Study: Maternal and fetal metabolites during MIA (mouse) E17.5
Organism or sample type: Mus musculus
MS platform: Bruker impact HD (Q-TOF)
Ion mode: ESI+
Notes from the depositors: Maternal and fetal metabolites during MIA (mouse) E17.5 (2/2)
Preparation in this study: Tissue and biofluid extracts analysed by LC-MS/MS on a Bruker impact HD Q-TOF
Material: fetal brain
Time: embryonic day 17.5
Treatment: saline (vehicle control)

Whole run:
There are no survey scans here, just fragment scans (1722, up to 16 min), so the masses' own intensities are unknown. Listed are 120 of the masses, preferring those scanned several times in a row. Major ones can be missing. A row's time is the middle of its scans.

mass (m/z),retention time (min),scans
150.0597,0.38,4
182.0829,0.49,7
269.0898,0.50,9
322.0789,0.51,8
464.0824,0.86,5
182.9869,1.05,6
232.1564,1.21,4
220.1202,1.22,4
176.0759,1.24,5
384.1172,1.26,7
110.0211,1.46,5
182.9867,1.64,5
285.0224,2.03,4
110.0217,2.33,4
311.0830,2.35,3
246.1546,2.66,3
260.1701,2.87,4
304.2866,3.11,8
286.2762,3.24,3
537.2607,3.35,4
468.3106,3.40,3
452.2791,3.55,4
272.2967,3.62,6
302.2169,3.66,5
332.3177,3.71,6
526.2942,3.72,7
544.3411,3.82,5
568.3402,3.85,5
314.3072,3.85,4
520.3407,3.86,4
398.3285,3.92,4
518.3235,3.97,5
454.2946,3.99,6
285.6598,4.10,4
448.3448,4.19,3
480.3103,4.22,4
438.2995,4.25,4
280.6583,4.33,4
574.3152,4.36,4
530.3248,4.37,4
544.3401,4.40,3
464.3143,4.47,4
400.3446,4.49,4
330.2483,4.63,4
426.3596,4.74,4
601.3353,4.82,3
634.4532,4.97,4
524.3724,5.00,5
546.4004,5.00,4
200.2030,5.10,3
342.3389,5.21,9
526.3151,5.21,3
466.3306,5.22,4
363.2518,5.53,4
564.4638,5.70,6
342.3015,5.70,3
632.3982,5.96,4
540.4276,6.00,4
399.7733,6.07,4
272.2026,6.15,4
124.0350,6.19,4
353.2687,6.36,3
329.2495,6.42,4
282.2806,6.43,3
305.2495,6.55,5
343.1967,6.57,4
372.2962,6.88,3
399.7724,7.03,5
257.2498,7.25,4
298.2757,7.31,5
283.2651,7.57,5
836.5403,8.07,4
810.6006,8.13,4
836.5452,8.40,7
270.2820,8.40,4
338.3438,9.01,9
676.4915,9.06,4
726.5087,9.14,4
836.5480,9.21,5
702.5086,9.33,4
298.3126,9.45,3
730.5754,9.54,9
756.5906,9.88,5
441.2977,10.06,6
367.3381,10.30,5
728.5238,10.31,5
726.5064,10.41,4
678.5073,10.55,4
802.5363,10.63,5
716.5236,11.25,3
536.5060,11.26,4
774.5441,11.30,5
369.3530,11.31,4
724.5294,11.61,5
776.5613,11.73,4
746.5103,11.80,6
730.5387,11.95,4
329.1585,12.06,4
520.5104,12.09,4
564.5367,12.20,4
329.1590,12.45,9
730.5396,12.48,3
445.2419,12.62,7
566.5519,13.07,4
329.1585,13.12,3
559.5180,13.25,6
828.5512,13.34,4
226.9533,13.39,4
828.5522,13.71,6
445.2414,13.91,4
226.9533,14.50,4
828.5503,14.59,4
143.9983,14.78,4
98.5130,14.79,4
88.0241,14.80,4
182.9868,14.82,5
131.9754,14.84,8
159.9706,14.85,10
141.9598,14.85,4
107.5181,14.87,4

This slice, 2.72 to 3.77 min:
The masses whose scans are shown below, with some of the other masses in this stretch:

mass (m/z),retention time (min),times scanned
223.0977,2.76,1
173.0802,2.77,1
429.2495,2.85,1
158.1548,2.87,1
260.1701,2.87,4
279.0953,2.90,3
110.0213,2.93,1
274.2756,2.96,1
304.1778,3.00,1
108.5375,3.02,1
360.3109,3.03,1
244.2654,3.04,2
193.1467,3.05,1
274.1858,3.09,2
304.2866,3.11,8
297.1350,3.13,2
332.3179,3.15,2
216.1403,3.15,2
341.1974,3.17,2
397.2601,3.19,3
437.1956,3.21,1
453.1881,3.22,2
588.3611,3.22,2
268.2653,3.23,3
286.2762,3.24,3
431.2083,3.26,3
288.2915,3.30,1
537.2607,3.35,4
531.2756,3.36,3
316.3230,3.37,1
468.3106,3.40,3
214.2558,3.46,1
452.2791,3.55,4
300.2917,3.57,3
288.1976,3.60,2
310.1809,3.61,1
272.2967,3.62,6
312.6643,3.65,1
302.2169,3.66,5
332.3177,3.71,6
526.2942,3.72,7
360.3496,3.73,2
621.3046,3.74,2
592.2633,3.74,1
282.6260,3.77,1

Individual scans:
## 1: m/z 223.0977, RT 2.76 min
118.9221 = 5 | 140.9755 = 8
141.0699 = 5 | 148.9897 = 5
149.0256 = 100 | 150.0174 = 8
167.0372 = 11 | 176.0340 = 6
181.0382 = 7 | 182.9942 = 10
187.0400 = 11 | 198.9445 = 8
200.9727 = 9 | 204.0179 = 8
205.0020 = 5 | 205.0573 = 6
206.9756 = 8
Ion C12H15O4+, likely [M+H]+ of C12H14O4; structure open. Confidence 0.88.
Structure candidates for C12H14O4 [M+H]+, most likely first:
- Diethyl phthalate, CCOC(=O)c1ccccc1C(=O)OCC: 0.19
- none of these: 0.81
Assigned peaks:
- 149.0256 C8H5O3+
- 141.0699 C11H9+

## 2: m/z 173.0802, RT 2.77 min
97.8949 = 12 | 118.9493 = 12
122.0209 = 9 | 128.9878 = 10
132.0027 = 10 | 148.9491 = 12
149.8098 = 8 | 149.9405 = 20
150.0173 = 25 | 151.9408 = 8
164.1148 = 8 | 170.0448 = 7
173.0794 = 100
Tentative composition C6H14NaO4+. This ion alone may not settle the call.

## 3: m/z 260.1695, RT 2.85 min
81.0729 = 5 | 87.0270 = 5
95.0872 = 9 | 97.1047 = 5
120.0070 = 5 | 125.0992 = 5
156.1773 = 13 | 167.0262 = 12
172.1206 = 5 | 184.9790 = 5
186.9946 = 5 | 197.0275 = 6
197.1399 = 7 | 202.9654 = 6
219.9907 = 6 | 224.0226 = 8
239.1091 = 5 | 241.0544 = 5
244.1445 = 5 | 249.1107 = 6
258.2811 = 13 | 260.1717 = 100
Ion formula C13H26NO2S+; adduct and structure open. A better scan would help confirm this.

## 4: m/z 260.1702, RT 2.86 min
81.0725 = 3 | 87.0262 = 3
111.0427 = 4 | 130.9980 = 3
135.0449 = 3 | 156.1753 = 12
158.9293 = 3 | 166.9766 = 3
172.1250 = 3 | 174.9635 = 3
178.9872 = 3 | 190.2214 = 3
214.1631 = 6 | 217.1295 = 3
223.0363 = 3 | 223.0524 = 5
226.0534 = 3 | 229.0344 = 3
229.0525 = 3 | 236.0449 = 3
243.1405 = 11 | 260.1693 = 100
Tentative composition C13H26NO2S+. A better scan would help confirm this.

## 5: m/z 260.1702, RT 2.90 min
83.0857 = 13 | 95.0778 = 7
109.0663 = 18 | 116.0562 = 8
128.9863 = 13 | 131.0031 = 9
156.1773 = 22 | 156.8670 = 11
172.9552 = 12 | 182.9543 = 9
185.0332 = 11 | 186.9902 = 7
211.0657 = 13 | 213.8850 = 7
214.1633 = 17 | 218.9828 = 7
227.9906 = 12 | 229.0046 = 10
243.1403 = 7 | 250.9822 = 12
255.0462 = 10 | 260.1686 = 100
Tentative composition C13H26NO2S+. A better scan would help confirm this.

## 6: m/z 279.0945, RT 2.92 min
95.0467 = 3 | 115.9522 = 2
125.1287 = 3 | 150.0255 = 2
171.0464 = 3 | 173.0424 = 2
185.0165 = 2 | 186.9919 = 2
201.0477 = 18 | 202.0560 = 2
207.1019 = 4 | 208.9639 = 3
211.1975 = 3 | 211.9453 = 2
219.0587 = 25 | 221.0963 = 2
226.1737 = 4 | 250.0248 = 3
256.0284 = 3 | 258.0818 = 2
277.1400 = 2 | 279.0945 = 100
Tentative composition C18H16OP+.

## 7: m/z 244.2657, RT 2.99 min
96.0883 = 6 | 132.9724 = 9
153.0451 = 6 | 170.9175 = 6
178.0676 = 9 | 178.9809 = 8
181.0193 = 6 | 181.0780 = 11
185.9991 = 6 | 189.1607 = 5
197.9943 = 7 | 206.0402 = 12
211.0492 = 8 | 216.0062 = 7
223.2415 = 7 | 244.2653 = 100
Tentative composition C15H34NO+. A better scan would help confirm this.

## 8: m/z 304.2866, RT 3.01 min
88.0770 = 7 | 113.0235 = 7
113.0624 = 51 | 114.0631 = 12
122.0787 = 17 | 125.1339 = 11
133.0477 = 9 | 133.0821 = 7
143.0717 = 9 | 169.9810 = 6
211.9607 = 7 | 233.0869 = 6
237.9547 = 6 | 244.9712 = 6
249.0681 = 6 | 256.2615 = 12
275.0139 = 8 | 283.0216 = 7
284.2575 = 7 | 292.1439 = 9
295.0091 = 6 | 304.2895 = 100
Tentative composition C17H38NO3+. A better scan would help confirm this.

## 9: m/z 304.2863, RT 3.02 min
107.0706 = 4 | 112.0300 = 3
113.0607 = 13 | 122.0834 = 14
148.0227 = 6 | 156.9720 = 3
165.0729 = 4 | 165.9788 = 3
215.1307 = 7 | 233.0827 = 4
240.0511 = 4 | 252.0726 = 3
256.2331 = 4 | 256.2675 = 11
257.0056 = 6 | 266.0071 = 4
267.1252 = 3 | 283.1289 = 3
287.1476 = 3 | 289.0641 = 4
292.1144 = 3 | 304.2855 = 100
Tentative composition C17H38NO3+. A better scan would help confirm this.

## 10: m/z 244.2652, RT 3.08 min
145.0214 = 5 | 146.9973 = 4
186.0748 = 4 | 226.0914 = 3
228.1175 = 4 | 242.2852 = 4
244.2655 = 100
Tentative composition C15H34NO+. A better scan would help confirm this.

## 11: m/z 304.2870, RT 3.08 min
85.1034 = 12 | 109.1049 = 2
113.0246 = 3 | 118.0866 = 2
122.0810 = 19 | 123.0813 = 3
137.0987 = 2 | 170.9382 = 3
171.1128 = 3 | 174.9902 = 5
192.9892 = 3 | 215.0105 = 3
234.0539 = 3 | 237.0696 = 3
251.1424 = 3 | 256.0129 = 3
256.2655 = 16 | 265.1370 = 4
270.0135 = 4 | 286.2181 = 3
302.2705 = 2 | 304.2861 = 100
Tentative composition C17H38NO3+. A better scan would help confirm this.

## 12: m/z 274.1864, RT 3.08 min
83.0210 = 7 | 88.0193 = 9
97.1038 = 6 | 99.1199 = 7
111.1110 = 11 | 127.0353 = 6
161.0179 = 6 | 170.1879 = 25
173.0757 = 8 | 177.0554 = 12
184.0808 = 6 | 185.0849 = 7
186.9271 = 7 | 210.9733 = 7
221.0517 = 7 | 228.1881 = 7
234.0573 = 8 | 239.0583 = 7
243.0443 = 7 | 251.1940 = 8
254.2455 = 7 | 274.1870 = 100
Tentative composition C14H28NO2S+. A better scan would help confirm this.

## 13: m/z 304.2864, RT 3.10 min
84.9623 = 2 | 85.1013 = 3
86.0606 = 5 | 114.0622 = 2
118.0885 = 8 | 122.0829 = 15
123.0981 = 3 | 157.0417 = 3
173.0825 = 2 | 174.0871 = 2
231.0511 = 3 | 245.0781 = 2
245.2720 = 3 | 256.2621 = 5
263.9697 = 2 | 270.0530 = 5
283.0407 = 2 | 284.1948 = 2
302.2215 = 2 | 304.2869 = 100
Tentative composition C17H38NO3+. A better scan would help confirm this.

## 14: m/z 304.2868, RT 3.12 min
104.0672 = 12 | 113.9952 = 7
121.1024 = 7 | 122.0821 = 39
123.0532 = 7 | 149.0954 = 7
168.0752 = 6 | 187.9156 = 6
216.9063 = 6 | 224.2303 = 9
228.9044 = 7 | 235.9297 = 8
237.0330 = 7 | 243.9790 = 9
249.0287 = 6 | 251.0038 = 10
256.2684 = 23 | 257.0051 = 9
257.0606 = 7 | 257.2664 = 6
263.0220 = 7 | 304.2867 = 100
Tentative composition C17H38NO3+. A better scan would help confirm this.

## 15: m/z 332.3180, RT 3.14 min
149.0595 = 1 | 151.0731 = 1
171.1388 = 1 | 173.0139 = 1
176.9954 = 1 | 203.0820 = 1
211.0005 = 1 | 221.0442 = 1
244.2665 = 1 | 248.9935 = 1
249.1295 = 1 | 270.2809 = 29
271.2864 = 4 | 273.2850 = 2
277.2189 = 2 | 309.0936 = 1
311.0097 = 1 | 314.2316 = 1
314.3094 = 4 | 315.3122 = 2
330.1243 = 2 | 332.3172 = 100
Tentative composition C19H42NO3+. Confidence 0.66.
Assigned peaks:
- 332.3172 C19H42NO3+ precursor
- 314.3094 C19H40NO2+
- 270.2809 C17H36NO+
- 171.1388 C10H19O2+

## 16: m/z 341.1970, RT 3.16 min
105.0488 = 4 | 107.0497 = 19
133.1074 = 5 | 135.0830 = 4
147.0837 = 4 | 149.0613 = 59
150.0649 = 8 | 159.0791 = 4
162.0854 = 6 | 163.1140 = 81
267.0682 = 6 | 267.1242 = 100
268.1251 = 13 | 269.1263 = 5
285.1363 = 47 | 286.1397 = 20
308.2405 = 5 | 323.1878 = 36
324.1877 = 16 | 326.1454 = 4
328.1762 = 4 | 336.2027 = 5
Ion C18H29O6+, likely [M+H]+ of C18H28O6; structure open. Confidence 0.96.
Structure candidates for C18H28O6 [M+H]+, most likely first:
- CC(C)(C)c1cc(CCC(=O)OCC(CO)(CO)CO)ccc1O (in silico): 0.21
- none of these: 0.79
Assigned peaks:
- 323.1878 C18H27O5+
- 285.1363 C14H21O6+
- 267.1242 C14H19O5+
- 163.1140 C11H15O+
- 149.0613 C9H9O2+
- 107.0497 C7H7O+

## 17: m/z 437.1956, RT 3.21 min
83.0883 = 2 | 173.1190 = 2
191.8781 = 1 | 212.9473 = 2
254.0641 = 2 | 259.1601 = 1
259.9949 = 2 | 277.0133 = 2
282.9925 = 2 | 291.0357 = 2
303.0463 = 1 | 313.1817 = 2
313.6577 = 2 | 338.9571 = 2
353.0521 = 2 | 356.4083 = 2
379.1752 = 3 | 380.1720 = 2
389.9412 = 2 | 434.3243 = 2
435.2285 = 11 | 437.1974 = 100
Tentative composition C24H30NaO6+. This ion alone may not settle the call.

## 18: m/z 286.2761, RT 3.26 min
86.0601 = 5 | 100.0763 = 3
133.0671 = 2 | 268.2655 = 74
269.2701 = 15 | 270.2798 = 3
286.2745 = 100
Ion C17H36NO2+, likely [M+H]+ of C17H35NO2; structure open. Confidence 0.90.
Assigned peaks:
- 286.2745 C17H36NO2+ precursor
- 268.2655 C17H34NO+
- 100.0763 C5H10NO+
- 86.0601 C4H8NO+

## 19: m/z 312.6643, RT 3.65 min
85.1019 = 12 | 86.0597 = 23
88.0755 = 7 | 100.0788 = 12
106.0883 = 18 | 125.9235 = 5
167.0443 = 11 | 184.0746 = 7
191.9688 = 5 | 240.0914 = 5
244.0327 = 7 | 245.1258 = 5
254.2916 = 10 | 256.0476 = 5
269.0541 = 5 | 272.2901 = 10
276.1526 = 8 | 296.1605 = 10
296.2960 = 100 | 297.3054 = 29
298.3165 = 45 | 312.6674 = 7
Small ions: 106.0883 C4H12NO2+, 88.0755 C4H10NO+, 86.0597 C4H8NO+, 85.1019 C6H13+.

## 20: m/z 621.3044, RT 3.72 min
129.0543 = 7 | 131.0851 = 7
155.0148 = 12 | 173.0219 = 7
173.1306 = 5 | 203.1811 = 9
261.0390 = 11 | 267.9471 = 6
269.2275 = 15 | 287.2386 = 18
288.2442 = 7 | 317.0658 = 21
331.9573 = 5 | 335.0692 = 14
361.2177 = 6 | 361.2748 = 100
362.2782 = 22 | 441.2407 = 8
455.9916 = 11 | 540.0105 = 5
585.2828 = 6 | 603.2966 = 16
Likely the lipid LPI 20:4 (C29H49O12P, [M+H]+). Confidence 0.84.
Assigned peaks:
- 603.2966 C29H48O11P+
- 585.2828 C29H46O10P+
- 441.2407 C23H38O6P+
- 361.2748 C23H37O3+
- 361.2177 C18H34O5P+
- 335.0692 C16H16O6P+
- 287.2386 C20H31O+
- 269.2275 C20H29+
- 203.1811 C15H23+
- 173.0219 C3H10O6P+
- 131.0851 C10H11+
- 129.0543 C6H9O3+

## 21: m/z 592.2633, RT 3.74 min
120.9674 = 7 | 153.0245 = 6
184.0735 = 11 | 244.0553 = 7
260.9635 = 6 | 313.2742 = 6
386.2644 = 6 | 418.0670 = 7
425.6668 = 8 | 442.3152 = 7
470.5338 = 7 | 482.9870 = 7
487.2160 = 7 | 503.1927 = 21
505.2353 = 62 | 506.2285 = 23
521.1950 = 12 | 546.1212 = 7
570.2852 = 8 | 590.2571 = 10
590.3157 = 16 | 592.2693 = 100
A weak lead: LPS 22:6, C28H44NO9P, [M+Na]+. This ion alone may not settle the call. Confidence 0.63.
Assigned peaks:
- 592.2693 C28H44NNaO9P+ precursor
- 521.1950 C24H35NaO9P+
- 506.2285 C24H38NNaO7P+
- 313.2742 C19H37O3+

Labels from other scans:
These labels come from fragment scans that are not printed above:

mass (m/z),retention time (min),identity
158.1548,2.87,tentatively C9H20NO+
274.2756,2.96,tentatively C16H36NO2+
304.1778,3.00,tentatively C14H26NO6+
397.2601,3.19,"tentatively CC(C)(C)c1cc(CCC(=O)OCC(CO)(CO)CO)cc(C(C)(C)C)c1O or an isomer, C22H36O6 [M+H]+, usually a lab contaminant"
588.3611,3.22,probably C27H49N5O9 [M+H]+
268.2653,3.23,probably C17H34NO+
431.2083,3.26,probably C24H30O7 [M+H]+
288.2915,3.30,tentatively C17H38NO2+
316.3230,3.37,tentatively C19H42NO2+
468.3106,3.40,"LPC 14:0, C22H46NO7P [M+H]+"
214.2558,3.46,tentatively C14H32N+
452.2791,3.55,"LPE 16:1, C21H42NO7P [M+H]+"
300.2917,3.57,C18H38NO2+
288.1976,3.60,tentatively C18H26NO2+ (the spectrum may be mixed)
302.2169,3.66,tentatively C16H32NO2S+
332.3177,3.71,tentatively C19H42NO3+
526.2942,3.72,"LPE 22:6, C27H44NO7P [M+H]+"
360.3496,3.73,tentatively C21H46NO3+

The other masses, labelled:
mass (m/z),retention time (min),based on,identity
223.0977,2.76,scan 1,probably C12H14O4 [M+H]+
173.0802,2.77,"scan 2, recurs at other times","tentatively C6H14NaO4+ (perhaps background, or a peak's tail)"
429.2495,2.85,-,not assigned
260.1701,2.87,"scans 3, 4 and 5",probably C13H26NO2S+
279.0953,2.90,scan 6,tentatively C18H16OP+
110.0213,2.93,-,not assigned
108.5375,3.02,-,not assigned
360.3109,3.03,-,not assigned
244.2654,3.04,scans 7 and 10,tentatively C15H34NO+
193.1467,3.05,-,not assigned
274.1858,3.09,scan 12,tentatively C14H28NO2S+
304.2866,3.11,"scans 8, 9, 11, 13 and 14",tentatively C17H38NO3+
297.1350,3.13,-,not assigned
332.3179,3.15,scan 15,tentatively C19H42NO3+
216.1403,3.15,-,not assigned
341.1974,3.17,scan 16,probably C18H28O6 [M+H]+
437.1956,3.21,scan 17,tentatively C24H30NaO6+
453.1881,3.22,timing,probably [M+Na]+ of the molecule that gives 431.2083 (C24H30O7)
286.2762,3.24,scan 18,probably C17H35NO2 [M+H]+
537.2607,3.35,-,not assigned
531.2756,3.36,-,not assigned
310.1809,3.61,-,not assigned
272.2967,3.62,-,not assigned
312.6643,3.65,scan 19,not assigned
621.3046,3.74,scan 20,"likely LPI 20:4, C29H49O12P [M+H]+"
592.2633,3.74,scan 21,"tentatively LPS 22:6, C28H44NO9P [M+Na]+"
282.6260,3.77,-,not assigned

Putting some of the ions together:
- At 3.26 min, 2 masses probably come from one molecule, C24H30O7: 431.2083 [M+H]+ and 453.1881 [M+Na]+.